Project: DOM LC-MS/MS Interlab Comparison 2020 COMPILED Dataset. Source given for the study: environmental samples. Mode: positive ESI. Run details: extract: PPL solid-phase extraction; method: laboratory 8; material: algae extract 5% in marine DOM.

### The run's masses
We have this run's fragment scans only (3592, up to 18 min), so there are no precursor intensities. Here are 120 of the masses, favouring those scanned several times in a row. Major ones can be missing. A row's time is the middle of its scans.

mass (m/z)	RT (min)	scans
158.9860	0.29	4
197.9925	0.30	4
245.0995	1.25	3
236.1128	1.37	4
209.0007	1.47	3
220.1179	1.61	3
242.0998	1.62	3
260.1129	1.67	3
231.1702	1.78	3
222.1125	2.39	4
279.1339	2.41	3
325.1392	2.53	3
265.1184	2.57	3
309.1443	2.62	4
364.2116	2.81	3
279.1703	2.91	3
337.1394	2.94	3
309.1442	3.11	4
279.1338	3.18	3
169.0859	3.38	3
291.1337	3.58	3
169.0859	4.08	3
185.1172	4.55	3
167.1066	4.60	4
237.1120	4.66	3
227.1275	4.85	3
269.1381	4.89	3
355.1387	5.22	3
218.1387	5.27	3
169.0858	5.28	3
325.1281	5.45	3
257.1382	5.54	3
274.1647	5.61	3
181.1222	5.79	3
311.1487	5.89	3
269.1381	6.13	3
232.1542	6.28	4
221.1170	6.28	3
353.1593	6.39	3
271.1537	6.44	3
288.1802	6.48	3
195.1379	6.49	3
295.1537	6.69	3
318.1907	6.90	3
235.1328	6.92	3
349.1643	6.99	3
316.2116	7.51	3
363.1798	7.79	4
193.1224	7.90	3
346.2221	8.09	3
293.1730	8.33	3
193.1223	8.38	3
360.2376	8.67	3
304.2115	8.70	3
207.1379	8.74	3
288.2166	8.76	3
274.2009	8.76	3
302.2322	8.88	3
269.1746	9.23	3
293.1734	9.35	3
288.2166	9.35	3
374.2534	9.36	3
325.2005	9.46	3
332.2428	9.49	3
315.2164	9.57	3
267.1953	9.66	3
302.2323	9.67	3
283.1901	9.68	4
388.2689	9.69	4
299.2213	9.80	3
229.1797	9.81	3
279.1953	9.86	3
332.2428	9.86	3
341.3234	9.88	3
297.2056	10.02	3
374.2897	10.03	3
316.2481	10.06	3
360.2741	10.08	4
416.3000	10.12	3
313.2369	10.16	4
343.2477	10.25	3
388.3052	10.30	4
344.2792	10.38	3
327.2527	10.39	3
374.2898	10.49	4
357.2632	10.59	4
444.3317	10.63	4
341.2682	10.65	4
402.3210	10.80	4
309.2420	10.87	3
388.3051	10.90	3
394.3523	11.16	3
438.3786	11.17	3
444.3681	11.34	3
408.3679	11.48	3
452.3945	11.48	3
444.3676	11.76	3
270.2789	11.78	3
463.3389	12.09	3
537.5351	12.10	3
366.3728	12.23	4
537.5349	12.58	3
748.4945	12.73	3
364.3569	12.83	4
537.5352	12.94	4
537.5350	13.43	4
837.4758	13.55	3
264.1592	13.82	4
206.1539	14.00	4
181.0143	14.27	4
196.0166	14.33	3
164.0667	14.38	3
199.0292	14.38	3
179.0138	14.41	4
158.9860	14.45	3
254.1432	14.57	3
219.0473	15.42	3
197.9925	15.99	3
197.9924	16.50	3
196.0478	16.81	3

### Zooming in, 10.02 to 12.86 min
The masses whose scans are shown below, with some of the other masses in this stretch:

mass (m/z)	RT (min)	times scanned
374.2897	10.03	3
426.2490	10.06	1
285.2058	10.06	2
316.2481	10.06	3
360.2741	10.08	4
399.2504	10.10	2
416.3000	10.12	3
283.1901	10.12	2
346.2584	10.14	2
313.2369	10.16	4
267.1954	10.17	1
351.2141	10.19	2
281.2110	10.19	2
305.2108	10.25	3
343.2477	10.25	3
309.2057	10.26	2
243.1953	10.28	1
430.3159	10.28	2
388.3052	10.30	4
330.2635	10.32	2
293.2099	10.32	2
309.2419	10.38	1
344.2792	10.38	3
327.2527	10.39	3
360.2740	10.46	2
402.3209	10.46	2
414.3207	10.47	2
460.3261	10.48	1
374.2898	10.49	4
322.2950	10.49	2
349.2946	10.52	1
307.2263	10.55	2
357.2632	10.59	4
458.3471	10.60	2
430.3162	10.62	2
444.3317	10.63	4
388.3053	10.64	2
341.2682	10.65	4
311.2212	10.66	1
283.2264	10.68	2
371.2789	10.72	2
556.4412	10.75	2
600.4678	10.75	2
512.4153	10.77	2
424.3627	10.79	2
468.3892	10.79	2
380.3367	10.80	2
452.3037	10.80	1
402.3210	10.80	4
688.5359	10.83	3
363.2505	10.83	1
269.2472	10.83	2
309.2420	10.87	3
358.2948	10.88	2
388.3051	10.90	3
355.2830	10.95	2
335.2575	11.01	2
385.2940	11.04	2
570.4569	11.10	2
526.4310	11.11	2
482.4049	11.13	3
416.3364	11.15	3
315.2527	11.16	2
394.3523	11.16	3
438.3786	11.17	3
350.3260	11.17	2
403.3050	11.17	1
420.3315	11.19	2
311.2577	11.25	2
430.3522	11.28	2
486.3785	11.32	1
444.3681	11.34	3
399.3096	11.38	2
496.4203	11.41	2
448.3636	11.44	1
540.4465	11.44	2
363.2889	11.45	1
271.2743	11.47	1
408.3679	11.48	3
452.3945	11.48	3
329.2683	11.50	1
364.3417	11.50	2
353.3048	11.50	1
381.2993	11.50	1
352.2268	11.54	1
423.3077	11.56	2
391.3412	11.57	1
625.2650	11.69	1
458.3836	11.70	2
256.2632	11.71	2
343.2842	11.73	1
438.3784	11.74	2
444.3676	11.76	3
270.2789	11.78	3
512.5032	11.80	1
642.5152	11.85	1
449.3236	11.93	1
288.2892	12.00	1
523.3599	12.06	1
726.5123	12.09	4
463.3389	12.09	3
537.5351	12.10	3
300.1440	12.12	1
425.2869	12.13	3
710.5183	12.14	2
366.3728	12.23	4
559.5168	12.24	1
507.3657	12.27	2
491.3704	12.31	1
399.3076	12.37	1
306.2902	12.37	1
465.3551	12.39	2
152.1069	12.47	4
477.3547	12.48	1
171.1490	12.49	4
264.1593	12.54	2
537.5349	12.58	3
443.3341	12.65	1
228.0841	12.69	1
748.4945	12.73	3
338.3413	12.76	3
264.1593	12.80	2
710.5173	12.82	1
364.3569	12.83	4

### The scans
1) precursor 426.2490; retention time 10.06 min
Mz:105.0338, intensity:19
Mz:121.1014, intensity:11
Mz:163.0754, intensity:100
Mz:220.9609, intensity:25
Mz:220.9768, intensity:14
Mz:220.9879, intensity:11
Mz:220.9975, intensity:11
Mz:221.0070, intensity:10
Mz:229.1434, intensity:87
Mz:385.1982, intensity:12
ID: Tentative formulas, best first: C22H36NO7+, score 0.31. Low-mass fragments fit 121.1014 C9H13+.

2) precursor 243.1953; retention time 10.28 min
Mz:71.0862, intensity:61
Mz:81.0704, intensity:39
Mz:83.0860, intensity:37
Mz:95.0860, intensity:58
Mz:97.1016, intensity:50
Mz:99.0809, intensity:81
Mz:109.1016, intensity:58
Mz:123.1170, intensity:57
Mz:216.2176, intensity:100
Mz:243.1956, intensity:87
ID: C14H27O3+; most likely C14H26O3 as [M+H]+. No structure assigned.
Structure candidates for C14H26O3 [M+H]+, most likely first:
  9-oxotetradecanoic acid, CCCCCC(=O)CCCCCCCC(=O)O, p=0.41
  something else, p=0.59
Assigned peaks:
  243.1956 = C14H27O3+ (precursor)
  123.1170 = C9H15+
  109.1016 = C8H13+
  99.0809 = C6H11O+
  97.1016 = C7H13+
  95.0860 = C7H11+
  83.0860 = C6H11+
  81.0704 = C6H9+
  71.0862 = C5H11+

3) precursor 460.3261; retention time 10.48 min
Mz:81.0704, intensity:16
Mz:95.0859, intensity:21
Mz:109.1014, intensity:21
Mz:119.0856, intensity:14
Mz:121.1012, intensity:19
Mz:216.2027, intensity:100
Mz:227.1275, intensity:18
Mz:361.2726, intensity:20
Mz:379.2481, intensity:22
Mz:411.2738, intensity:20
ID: Low-mass fragments fit 121.1012 C9H13+, 119.0856 C9H11+, 109.1014 C8H13+, 95.0859 C7H11+, 81.0704 C6H9+.

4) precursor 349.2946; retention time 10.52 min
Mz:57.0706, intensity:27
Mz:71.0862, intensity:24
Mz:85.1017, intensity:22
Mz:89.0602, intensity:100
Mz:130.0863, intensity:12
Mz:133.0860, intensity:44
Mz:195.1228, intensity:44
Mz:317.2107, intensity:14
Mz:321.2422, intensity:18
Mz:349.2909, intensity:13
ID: Tentatively 2-[2-[2-(2-undecoxyethoxy)ethoxy]ethoxy]ethanol, CCCCCCCCCCCOCCOCCOCCOCCO or a related isomer (C19H40O5, [M+H]+). Class: Organooxygen compounds.
Assigned peaks:
  195.1228 = C8H19O5+
  85.1017 = C6H13+
  71.0862 = C5H11+
  57.0706 = C4H9+

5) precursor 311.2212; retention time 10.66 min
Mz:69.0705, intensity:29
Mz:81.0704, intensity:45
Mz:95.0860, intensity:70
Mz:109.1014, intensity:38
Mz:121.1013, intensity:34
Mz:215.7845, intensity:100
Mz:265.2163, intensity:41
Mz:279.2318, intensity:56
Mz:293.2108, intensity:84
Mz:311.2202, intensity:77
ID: Precursor loses H2O to 293.2108, CH2O2 to 265.2163. Low-mass fragments fit 121.1013 C9H13+, 109.1014 C8H13+, 95.0860 C7H11+, 81.0704 C6H9+.

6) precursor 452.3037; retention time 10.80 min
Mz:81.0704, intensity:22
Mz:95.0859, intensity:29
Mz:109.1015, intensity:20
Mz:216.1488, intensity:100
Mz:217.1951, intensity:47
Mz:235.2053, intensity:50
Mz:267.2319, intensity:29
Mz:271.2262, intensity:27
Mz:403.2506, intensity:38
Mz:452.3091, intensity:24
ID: C22H46NO6S+; most likely C22H42O6S as [M+NH4]+. No structure assigned.
Assigned peaks:
  452.3091 = C22H46NO6S+ (precursor)
  267.2319 = C17H31O2+
  235.2053 = C16H27O+
  217.1951 = C16H25+
  109.1015 = C8H13+
  95.0859 = C7H11+
  81.0704 = C6H9+

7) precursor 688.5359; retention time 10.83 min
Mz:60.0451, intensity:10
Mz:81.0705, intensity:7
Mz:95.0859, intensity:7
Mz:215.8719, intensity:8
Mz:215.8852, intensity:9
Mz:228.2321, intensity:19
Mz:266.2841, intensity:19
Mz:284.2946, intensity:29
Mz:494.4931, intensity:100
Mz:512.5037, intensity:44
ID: [M+H]+ of C38H73NO9; probably alpha-glucuronyl ceramide, CCCCCCCCCCCCCCCC(O)C(COC1OC(C(=O)O)C(O)C(O)C1O)NC(=O)CCCCCCCCCCCCC or a near isomer. Class: Sphingolipids.
Assigned peaks:
  512.5037 = C32H66NO3+
  494.4931 = C32H64NO2+
  284.2946 = C18H38NO+
  266.2841 = C18H36N+
  228.2321 = C14H30NO+
  95.0859 = C7H11+
  81.0705 = C6H9+
  60.0451 = C2H6NO+

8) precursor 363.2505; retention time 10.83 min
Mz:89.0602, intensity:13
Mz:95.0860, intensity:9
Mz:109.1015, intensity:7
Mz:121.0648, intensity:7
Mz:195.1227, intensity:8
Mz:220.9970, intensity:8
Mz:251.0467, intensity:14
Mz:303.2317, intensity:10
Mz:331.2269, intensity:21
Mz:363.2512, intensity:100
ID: C20H36NaO4+; most likely C20H36O4 as [M+Na]+. No structure assigned. This ion alone may not settle the call.
Assigned peaks:
  363.2512 = C20H36NaO4+ (precursor)
  303.2317 = C20H31O2+
  121.0648 = C8H9O+
  109.1015 = C8H13+
  95.0860 = C7H11+

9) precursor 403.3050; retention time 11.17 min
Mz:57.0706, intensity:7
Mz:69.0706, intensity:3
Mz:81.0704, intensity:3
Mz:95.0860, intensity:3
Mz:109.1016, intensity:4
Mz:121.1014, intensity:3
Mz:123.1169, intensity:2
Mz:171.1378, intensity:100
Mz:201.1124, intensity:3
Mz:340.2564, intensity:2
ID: C22H43O6+; most likely C22H42O6 as [M+H]+. No structure assigned.
Structure candidates for C22H42O6 [M+H]+, most likely first:
  Triethylene glycol bis(2-ethylhexanoate), CCCCC(CC)C(=O)OCCOCCOCCOC(=O)C(CC)CCCC, p=0.24
  Span 40, CCCCCCCCCCCCCCCC(=O)OCC(O)C1OCC(O)C1O, p=0.08
  CCCCC(CC)C(=O)OC(C)OCCOC(C)OC(=O)C(CC)CCCC, p=0.04
  something else, p=0.64
Assigned peaks:
  171.1378 = C10H19O2+
  57.0706 = C4H9+

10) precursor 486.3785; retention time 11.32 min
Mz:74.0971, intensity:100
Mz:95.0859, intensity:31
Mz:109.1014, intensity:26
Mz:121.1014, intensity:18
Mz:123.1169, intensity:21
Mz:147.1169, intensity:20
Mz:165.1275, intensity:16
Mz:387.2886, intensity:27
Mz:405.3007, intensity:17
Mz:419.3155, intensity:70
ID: Best ion formula, uncertain: C27H52NO6+.
Assigned peaks:
  419.3155 = C26H43O4+
  405.3007 = C25H41O4+
  165.1275 = C11H17O+
  147.1169 = C11H15+
  123.1169 = C9H15+
  121.1014 = C9H13+
  109.1014 = C8H13+
  95.0859 = C7H11+
  74.0971 = C4H12N+

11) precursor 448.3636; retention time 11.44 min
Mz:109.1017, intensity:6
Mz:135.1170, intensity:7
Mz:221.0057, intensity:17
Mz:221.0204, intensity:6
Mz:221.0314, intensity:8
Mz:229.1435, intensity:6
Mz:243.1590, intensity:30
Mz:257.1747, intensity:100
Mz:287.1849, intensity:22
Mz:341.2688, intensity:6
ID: Best ion formula, uncertain: C24H50NO6+. This ion alone may not settle the call. Much of the strong signal is not assigned to this ion.

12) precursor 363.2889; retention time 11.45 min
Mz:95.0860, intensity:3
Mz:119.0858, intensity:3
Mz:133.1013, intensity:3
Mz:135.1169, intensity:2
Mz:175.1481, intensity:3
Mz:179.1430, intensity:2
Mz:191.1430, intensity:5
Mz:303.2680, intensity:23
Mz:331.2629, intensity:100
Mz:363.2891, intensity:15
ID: Ion formula C23H39O3+; adduct and structure open.
Assigned peaks:
  363.2891 = C23H39O3+ (precursor)
  331.2629 = C22H35O2+ (CH4O lost)
  303.2680 = C21H35O+ (C2H4O2 lost)
  191.1430 = C13H19O+

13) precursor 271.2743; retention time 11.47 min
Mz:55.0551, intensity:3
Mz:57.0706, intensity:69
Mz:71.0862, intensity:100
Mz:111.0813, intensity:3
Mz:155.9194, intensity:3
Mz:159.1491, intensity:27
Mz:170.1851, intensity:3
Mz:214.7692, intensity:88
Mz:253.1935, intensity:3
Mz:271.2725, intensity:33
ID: C16H35N2O+; most likely C16H34N2O as [M+H]+. No structure assigned. Class: Organonitrogen compounds.
Structure candidates for C16H34N2O [M+H]+, most likely first:
  N,N-dioctylnitrous amide, CCCCCCCCN(CCCCCCCC)N=O, p=0.39
  N,N-bis(2-ethylhexyl)nitrous amide, CCCCC(CC)CN(CC(CC)CCCC)N=O, p=0.11
  something else, p=0.50
Assigned peaks:
  271.2725 = C16H35N2O+ (precursor)
  159.1491 = C8H19N2O+
  71.0862 = C5H11+
  57.0706 = C4H9+

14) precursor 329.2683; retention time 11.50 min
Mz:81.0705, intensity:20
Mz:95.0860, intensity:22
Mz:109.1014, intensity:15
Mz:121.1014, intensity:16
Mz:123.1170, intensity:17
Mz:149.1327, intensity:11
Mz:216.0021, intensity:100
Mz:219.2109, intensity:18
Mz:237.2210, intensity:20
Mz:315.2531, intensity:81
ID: C19H37O4+; most likely C19H36O4 as [M+H]+. No structure assigned.
Assigned peaks:
  315.2531 = C18H35O4+ (CH2 lost)
  237.2210 = C16H29O+ (C3H8O3 lost)
  219.2109 = C16H27+
  149.1327 = C11H17+
  123.1170 = C9H15+
  121.1014 = C9H13+
  109.1014 = C8H13+
  95.0860 = C7H11+
  81.0705 = C6H9+

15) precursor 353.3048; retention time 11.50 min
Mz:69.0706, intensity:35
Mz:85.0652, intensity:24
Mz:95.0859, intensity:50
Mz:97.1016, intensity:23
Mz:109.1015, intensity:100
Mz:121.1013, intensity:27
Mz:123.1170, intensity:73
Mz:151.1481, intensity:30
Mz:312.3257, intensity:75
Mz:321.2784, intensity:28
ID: C22H41O3+; most likely C22H40O3 as [M+H]+. No structure assigned.
Assigned peaks:
  321.2784 = C21H37O2+ (CH4O lost)
  151.1481 = C11H19+
  123.1170 = C9H15+
  121.1013 = C9H13+
  109.1015 = C8H13+
  97.1016 = C7H13+
  95.0859 = C7H11+
  85.0652 = C5H9O+
  69.0706 = C5H9+

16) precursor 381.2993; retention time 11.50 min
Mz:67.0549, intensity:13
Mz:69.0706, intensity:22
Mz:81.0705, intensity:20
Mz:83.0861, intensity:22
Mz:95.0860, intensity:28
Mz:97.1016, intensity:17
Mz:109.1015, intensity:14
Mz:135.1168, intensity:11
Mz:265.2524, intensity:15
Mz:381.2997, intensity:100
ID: Best ion formula, uncertain: C23H41O4+.
Assigned peaks:
  381.2997 = C23H41O4+ (precursor)
  265.2524 = C18H33O+
  135.1168 = C10H15+
  109.1015 = C8H13+
  97.1016 = C7H13+
  95.0860 = C7H11+
  83.0861 = C6H11+
  81.0705 = C6H9+
  69.0706 = C5H9+
  67.0549 = C5H7+

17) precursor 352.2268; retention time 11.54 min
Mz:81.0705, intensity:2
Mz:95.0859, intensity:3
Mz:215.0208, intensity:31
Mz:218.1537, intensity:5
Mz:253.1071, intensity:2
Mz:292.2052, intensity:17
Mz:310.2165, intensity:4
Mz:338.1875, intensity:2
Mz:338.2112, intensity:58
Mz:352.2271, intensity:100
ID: Best ion formula, uncertain: C23H30NO2+.
Structure candidates for C23H29NO2 [M+H]+, most likely first:
  methyl 4,5-dicyclohexylquinoline-2-carboxylate, COC(=O)c1cc(C2CCCCC2)c2c(C3CCCCC3)cccc2n1, p=0.17
  methyl 4,8-dicyclohexylquinoline-2-carboxylate, COC(=O)c1cc(C2CCCCC2)c2cccc(C3CCCCC3)c2n1, p=0.05
  something else, p=0.78
Assigned peaks:
  352.2271 = C23H30NO2+ (precursor)
  338.2112 = C22H28NO2+ (CH2 lost)
  310.2165 = C21H28NO+ (C2H2O lost)
  218.1537 = C14H20NO+
  95.0859 = C7H11+

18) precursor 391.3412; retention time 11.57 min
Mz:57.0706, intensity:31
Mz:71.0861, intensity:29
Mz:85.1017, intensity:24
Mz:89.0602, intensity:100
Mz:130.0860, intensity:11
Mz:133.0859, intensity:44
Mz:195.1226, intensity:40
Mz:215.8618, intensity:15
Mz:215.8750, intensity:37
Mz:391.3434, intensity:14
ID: C22H47O5+; most likely C22H46O5 as [M+H]+. No structure assigned. Class: Organooxygen compounds.
Structure candidates for C22H46O5 [M+H]+, most likely first:
  2-[2-[2-(2-tetradecoxyethoxy)ethoxy]ethoxy]ethanol, CCCCCCCCCCCCCCOCCOCCOCCOCCO, p=0.61
  something else, p=0.39
Assigned peaks:
  391.3434 = C22H47O5+ (precursor)
  195.1226 = C8H19O5+
  85.1017 = C6H13+
  71.0861 = C5H11+
  57.0706 = C4H9+

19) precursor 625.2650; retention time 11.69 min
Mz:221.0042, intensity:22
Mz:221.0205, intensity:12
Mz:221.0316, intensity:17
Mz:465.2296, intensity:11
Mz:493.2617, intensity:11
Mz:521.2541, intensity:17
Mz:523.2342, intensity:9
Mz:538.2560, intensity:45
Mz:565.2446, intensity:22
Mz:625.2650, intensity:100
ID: Best ion formula, uncertain: C35H37N4O7+.
Assigned peaks:
  625.2650 = C35H37N4O7+ (precursor)
  565.2446 = C33H33N4O5+ (C2H4O2 lost)
  523.2342 = C31H31N4O4+
  493.2617 = C31H33N4O2+
  465.2296 = C29H29N4O2+
  221.0316 = C8H5N4O4+
  221.0205 = C9H5N2O5+

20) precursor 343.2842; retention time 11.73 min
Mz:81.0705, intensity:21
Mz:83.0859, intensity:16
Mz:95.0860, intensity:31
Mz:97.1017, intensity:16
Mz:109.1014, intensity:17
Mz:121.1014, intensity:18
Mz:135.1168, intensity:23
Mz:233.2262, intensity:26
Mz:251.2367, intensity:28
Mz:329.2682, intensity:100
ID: C20H39O4+; most likely C20H38O4 as [M+H]+. No structure assigned.
Structure candidates for C20H38O4 [M+H]+, most likely first:
  Dimethyl octadecanedioate, COC(=O)CCCCCCCCCCCCCCCCC(=O)OC, p=0.15
  something else, p=0.85
Assigned peaks:
  329.2682 = C19H37O4+ (CH2 lost)
  251.2367 = C17H31O+ (C3H8O3 lost)
  233.2262 = C17H29+
  135.1168 = C10H15+
  121.1014 = C9H13+
  109.1014 = C8H13+
  97.1017 = C7H13+
  95.0860 = C7H11+
  83.0859 = C6H11+
  81.0705 = C6H9+

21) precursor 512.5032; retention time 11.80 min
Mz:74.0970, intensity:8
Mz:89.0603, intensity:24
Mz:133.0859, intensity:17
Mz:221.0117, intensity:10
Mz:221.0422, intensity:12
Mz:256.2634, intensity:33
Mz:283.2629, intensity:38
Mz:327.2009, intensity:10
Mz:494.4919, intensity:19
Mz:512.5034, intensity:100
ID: Ion formula C32H66NO3+; adduct and structure open. May be an in-source fragment.
Assigned peaks:
  512.5034 = C32H66NO3+ (precursor)
  283.2629 = C18H35O2+
  256.2634 = C16H34NO+
  74.0970 = C4H12N+

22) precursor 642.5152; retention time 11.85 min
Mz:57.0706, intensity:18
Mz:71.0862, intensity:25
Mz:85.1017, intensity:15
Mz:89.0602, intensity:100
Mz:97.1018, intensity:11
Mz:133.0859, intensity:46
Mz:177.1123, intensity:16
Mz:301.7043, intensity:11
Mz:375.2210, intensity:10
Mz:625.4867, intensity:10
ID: C33H72NO10+; most likely C33H68O10 as [M+NH4]+. No structure assigned. Class: Organooxygen compounds.
Assigned peaks:
  177.1123 = C8H17O4+
  133.0859 = C6H13O3+
  97.1018 = C7H13+
  89.0602 = C4H9O2+
  85.1017 = C6H13+
  71.0862 = C5H11+
  57.0706 = C4H9+

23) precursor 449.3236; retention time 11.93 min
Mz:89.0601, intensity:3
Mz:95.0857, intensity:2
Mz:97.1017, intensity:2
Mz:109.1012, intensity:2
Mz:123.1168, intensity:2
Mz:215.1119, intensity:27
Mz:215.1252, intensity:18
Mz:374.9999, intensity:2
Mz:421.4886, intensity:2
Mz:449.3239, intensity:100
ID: Ion formula C25H46NaO5+; adduct and structure open. This ion alone may not settle the call.

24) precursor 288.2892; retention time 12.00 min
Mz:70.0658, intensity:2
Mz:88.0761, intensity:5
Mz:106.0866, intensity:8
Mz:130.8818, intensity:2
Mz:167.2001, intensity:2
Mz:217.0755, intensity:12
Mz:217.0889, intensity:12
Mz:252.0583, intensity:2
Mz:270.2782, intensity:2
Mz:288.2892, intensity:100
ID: Best ion formula, uncertain: C17H38NO2+.

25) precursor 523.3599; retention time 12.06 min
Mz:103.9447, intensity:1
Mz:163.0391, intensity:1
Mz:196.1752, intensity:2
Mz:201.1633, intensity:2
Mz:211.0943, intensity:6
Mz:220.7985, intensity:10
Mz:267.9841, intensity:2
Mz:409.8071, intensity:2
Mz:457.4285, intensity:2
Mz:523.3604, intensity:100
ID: Ion formula C28H52NaO7+; adduct and structure open. This ion alone may not settle the call.

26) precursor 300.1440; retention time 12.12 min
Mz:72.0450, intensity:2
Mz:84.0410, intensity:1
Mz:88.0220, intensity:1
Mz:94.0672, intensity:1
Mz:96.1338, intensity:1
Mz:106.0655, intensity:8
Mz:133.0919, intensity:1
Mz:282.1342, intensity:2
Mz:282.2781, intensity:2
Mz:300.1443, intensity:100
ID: Tentative formulas, best first: C14H22NO6+, score 0.93. Top candidate: [M+H]+ of C14H21NO6. Assuming C14H22NO6+: fragments: 282.1342 C14H20NO5+, 106.0655 C7H8N+, 72.0450 C3H6NO+. Precursor loses H2O to 282.1342.

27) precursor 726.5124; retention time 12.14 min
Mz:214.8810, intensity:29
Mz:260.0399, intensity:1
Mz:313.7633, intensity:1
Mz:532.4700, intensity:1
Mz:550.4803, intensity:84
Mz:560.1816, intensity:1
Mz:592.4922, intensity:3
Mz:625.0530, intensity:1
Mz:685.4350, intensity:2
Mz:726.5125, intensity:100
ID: C38H73NNaO10+; most likely C38H73NO10 as [M+Na]+. No structure assigned. Class: Sphingolipids.
Structure candidates for C38H73NO10 [M+Na]+, most likely first:
  Alpha-Galactouronosylceramide II, CCCCCCCCCCCCCCCC(O)C(COC1OC(C(=O)O)C(O)C(O)C1O)NC(=O)C(O)CCCCCCCCCCCC, p=0.37
  CCCCCCCCCCCCCCC(O)C(O)C(COC1OC(C(=O)O)C(O)C(O)C1O)NC(=O)CCCCCCCCCCCCC (in silico), p=0.07
  something else, p=0.56
Assigned peaks:
  726.5125 = C38H73NNaO10+ (precursor)
  550.4803 = C32H65NNaO4+

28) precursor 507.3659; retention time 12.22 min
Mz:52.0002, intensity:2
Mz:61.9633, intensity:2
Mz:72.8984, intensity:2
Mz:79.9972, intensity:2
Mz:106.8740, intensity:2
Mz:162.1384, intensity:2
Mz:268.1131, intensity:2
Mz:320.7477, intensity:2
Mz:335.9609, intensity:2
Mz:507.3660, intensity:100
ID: Best ion formula, uncertain: C28H52NaO6+. This ion alone may not settle the call.

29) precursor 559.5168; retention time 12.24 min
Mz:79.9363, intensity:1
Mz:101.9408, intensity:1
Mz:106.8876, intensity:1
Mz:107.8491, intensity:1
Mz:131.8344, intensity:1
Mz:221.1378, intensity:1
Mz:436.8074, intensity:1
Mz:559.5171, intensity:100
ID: Ion formula C34H68N2NaO2+; adduct and structure open. This ion alone may not settle the call.

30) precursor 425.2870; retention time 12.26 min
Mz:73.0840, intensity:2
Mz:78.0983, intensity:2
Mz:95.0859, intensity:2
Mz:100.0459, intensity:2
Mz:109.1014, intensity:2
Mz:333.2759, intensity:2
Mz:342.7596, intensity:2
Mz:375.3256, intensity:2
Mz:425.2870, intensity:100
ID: Tentatively Span 40, CCCCCCCCCCCCCCCC(=O)OCC(O)C1OCC(O)C1O or a related isomer (C22H42O6, [M+Na]+).

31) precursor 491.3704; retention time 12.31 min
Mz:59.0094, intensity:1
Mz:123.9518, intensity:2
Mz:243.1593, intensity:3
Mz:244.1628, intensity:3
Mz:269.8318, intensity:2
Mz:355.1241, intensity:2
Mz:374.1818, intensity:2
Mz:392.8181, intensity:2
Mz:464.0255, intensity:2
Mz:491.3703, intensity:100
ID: Best ion formula, uncertain: C28H52NaO5+. This ion alone may not settle the call.

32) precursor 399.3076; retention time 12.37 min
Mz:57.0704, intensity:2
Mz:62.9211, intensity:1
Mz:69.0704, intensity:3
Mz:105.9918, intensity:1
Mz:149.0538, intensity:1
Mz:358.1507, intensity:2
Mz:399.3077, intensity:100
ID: Best ion formula, uncertain: C21H44NaO5+. This ion alone may not settle the call.

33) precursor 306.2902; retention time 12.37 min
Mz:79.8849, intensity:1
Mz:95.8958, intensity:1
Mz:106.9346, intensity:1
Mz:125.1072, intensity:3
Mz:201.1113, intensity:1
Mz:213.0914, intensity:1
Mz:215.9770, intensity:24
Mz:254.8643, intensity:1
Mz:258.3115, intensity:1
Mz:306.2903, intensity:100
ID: Best ion formula, uncertain: C19H36N3+. This scan alone may not settle the call.

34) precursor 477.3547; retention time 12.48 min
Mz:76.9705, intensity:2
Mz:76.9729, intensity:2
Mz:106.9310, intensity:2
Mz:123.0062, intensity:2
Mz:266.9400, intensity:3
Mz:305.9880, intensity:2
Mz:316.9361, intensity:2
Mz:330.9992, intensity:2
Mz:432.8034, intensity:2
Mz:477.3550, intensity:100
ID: Best ion formula, uncertain: C27H50NaO5+. This ion alone may not settle the call.

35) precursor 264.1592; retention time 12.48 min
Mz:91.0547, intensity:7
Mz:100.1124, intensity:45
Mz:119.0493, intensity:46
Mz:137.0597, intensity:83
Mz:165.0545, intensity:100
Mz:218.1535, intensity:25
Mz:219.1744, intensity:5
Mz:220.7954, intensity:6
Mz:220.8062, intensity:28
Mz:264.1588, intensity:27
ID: C15H22NO3+; most likely C15H21NO3 as [M+H]+. No structure assigned. Class: Carboxylic acids and derivatives.
Structure candidates for C15H21NO3 [M+H]+, most likely first:
  2-(cyclohexylamino)-2-(4-hydroxyphenyl)propanoic acid, CC(NC1CCCCC1)(C(=O)O)c1ccc(O)cc1, p=0.21
  something else, p=0.79
Assigned peaks:
  264.1588 = C15H22NO3+ (precursor)
  218.1535 = C14H20NO+ (CH2O2 lost)
  165.0545 = C9H9O3+ (C6H13N lost)
  137.0597 = C8H9O2+
  119.0493 = C8H7O+
  100.1124 = C6H14N+
  91.0547 = C7H7+

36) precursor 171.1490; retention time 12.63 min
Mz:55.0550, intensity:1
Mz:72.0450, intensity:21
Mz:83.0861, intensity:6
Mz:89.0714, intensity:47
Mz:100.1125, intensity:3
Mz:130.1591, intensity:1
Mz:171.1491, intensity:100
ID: C9H19N2O+; most likely C9H18N2O as [M+H]+. No structure assigned.
Structure candidates for C9H18N2O [M+H]+, most likely first:
  3-Cyclohexyl-1,1-dimethylurea, CN(C)C(=O)NC1CCCCC1, p=0.28
  something else, p=0.72
Assigned peaks:
  171.1491 = C9H19N2O+ (precursor)
  100.1125 = C6H14N+ (C3H5NO lost)
  89.0714 = C3H9N2O+ (C6H10 lost)
  83.0861 = C6H11+ (C3H8N2O lost)
  72.0450 = C3H6NO+ (C6H13N lost)

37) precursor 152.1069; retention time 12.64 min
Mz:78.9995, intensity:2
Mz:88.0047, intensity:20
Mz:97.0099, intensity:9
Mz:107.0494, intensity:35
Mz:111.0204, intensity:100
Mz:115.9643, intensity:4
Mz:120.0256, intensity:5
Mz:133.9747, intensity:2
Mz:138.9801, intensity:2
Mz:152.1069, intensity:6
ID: Best ion formula, uncertain: C9H14NO+. Much of the strong signal is not assigned to this ion.

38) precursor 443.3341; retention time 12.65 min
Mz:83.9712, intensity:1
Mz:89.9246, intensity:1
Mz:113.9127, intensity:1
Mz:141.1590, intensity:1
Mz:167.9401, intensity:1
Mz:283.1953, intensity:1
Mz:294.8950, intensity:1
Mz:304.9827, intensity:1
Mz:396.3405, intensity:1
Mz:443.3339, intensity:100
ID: Best ion formula, uncertain: C23H48NaO6+. This ion alone may not settle the call.

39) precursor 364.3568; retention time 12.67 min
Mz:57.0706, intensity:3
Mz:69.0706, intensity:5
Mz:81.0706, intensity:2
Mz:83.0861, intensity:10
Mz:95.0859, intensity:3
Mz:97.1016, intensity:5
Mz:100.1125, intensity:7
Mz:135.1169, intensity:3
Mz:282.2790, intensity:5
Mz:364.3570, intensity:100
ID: C24H46NO+; most likely C24H45NO as [M+H]+. No structure assigned.
Assigned peaks:
  364.3570 = C24H46NO+ (precursor)
  282.2790 = C18H36NO+ (C6H10 lost)
  135.1169 = C10H15+
  100.1125 = C6H14N+
  97.1016 = C7H13+
  95.0859 = C7H11+
  83.0861 = C6H11+
  81.0706 = C6H9+
  69.0706 = C5H9+
  57.0706 = C4H9+

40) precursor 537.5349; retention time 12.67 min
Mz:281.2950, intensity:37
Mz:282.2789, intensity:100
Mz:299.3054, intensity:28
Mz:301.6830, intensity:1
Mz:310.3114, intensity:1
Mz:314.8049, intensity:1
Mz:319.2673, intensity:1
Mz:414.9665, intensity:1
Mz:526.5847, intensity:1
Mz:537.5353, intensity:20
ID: [M+H]+ of C34H68N2O2; probably N-[2-(hexadecanoylamino)ethyl]hexadecanamide, CCCCCCCCCCCCCCCC(=O)NCCNC(=O)CCCCCCCCCCCCCCC or a near isomer.
Assigned peaks:
  537.5353 = C34H69N2O2+ (precursor)
  299.3054 = C18H39N2O+
  282.2789 = C18H36NO+
  281.2950 = C18H37N2+

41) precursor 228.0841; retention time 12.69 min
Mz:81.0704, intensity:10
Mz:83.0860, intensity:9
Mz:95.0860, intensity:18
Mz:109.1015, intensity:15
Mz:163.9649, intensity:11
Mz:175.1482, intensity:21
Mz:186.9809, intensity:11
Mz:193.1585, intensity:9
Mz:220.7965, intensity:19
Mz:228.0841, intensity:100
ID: No confident match or formula.

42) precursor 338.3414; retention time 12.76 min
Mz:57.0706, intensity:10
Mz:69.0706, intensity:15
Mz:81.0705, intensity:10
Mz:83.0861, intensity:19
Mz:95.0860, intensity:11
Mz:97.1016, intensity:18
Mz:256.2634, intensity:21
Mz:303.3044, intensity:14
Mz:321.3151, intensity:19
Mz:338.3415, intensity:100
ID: A weak lead: FA 22:1 amide, C22H43NO, [M+H]+.
Assigned peaks:
  338.3415 = C22H44NO+ (precursor)
  321.3151 = C22H41O+ (NH3 lost)
  303.3044 = C22H39+ (H2O + NH3 lost)
  256.2634 = C16H34NO+ (C6H10 lost)
  97.1016 = C7H13+
  95.0860 = C7H11+
  83.0861 = C6H11+
  81.0705 = C6H9+
  69.0706 = C5H9+
  57.0706 = C4H9+

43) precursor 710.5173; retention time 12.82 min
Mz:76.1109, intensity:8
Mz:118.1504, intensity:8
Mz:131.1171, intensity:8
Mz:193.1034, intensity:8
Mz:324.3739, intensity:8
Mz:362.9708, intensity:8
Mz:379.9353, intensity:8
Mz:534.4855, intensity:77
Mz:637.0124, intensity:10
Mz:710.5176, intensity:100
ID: [M+Na]+ of C38H73NO9; probably alpha-glucuronyl ceramide, CCCCCCCCCCCCCCCC(O)C(COC1OC(C(=O)O)C(O)C(O)C1O)NC(=O)CCCCCCCCCCCCC or a near isomer. Class: Sphingolipids. This ion alone may not settle the call.
Assigned peaks:
  710.5176 = C38H73NNaO9+ (precursor)
  534.4855 = C32H65NNaO3+

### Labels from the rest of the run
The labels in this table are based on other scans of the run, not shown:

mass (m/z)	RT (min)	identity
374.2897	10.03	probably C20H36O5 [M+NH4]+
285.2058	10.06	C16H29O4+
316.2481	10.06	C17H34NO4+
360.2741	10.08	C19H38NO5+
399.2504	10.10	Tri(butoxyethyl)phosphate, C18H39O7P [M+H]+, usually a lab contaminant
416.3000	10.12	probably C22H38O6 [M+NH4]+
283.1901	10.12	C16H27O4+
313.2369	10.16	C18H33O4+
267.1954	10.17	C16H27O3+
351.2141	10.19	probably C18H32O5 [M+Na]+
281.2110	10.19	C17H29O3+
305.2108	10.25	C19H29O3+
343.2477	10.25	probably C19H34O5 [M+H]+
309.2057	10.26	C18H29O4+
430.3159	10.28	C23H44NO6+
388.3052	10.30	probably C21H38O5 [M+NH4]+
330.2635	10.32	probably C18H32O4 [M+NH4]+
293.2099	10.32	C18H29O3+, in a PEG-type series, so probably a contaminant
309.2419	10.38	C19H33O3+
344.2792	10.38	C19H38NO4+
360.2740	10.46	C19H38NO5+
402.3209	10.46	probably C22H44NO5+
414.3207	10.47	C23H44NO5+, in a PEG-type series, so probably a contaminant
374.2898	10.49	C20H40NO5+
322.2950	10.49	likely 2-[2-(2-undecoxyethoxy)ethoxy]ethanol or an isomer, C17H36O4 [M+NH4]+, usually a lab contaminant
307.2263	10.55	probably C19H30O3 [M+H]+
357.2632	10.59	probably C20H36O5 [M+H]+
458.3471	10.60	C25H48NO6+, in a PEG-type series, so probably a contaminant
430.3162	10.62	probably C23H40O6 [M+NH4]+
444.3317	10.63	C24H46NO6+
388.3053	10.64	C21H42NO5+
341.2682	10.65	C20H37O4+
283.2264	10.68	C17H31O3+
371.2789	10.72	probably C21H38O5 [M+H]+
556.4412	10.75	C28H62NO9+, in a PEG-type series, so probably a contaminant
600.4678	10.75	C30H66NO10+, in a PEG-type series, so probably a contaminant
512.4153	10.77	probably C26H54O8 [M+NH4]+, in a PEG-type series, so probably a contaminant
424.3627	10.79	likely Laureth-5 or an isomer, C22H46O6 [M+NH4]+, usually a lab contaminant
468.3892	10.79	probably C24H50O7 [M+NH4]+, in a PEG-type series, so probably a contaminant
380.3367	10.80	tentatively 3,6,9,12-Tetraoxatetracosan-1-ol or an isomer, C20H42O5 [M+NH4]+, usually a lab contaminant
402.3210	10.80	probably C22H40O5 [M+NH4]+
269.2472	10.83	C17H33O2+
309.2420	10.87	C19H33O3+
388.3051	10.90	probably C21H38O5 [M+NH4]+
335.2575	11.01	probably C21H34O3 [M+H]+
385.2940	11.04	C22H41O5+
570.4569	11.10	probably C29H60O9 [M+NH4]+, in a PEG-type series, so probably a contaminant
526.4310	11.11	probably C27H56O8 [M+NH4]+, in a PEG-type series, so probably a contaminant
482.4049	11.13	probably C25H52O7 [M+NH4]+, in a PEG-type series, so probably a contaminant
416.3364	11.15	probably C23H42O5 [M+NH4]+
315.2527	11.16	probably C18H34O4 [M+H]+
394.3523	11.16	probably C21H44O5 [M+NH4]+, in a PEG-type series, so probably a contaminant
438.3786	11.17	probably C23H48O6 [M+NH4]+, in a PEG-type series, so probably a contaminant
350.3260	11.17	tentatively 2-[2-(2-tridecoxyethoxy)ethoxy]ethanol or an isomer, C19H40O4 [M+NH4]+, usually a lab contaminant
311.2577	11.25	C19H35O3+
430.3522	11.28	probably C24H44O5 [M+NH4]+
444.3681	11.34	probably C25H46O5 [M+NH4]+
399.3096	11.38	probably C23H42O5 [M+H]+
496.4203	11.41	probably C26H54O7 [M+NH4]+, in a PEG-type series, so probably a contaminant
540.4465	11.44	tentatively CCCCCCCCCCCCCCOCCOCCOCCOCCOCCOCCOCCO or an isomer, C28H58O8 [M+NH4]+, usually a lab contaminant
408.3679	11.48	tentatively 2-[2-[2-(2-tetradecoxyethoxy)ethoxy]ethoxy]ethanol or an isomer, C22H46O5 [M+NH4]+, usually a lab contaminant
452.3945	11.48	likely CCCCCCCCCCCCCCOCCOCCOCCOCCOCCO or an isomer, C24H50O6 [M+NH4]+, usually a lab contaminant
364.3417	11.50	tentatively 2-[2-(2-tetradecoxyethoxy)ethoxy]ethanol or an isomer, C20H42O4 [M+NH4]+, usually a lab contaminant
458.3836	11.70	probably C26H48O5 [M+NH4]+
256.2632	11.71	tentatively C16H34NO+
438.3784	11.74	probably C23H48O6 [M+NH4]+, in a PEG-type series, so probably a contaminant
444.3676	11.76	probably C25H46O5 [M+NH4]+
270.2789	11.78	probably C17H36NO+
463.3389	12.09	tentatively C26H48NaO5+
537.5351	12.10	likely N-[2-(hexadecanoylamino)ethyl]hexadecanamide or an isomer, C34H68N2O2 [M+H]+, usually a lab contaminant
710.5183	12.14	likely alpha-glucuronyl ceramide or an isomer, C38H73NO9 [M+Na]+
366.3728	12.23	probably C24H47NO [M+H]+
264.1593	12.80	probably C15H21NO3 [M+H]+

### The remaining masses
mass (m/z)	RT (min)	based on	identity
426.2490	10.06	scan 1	unknown
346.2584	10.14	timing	probably [M+NH4]+ of the molecule that gives 351.2141 (C18H32O5)
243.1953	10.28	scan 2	probably C14H26O3 [M+H]+
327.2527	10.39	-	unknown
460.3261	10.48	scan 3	unknown
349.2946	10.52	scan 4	tentatively 2-[2-[2-(2-undecoxyethoxy)ethoxy]ethoxy]ethanol or an isomer, C19H40O5 [M+H]+, usually a lab contaminant
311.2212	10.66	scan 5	unknown
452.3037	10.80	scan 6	probably C22H42O6S [M+NH4]+
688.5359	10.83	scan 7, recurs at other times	likely alpha-glucuronyl ceramide or an isomer, C38H73NO9 [M+H]+ (perhaps background, or a peak's tail)
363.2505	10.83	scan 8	probably C20H36O4 [M+Na]+
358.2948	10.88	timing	probably [M+NH4]+ of the molecule that gives 363.2505 (C20H36O4)
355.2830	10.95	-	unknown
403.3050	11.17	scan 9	probably C22H42O6 [M+H]+
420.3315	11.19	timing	probably [M+NH4]+ of the molecule that gives 403.3050 (C22H42O6)
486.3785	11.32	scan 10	tentatively C27H52NO6+
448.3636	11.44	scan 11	tentatively C24H50NO6+ (the spectrum may be mixed)
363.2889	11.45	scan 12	C23H39O3+
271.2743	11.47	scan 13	probably C16H34N2O [M+H]+
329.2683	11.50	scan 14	probably C19H36O4 [M+H]+
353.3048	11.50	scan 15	probably C22H40O3 [M+H]+
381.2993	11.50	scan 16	tentatively C23H41O4+
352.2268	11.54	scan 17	tentatively C23H30NO2+
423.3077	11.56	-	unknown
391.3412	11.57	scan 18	probably C22H46O5 [M+H]+
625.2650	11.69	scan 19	tentatively C35H37N4O7+
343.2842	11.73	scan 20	probably C20H38O4 [M+H]+
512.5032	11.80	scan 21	C32H66NO3+
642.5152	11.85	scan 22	probably C33H68O10 [M+NH4]+
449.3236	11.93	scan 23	probably C25H46NaO5+
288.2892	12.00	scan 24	tentatively C17H38NO2+
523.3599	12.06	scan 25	probably C28H52NaO7+
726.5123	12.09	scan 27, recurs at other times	probably C38H73NO10 [M+Na]+ (perhaps background, or a peak's tail)
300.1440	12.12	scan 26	unknown
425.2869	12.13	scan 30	tentatively Span 40 or an isomer, C22H42O6 [M+Na]+, usually a lab contaminant
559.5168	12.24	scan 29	probably C34H68N2NaO2+
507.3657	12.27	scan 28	tentatively C28H52NaO6+
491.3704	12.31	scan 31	tentatively C28H52NaO5+
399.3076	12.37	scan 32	tentatively C21H44NaO5+
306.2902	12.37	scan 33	tentatively C19H36N3+
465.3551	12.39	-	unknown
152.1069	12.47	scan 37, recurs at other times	tentatively C9H14NO+ (the spectrum may be mixed) (perhaps background, or a peak's tail)
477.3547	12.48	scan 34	tentatively C27H50NaO5+
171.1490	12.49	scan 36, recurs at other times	probably C9H18N2O [M+H]+ (perhaps background, or a peak's tail)
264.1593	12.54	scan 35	probably C15H21NO3 [M+H]+
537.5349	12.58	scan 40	likely N-[2-(hexadecanoylamino)ethyl]hexadecanamide or an isomer, C34H68N2O2 [M+H]+, usually a lab contaminant
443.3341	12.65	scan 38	tentatively C23H48NaO6+
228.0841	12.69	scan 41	unknown
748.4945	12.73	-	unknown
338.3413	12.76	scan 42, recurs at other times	tentatively FA 22:1 amide, C22H43NO [M+H]+, usually a lab contaminant (perhaps background, or a peak's tail)
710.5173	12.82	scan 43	likely alpha-glucuronyl ceramide or an isomer, C38H73NO9 [M+Na]+
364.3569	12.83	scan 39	probably C24H45NO [M+H]+

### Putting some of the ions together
- At 10.19 min, 2 masses probably come from one molecule, C18H32O5: 351.2141 [M+Na]+ and 346.2584 [M+NH4]+.
- At 10.83 min, 2 masses probably come from one molecule, C20H36O4: 363.2505 [M+Na]+ and 358.2948 [M+NH4]+.
- At 11.17 min, 2 masses probably come from one molecule, C22H42O6: 403.3050 [M+H]+ and 420.3315 [M+NH4]+.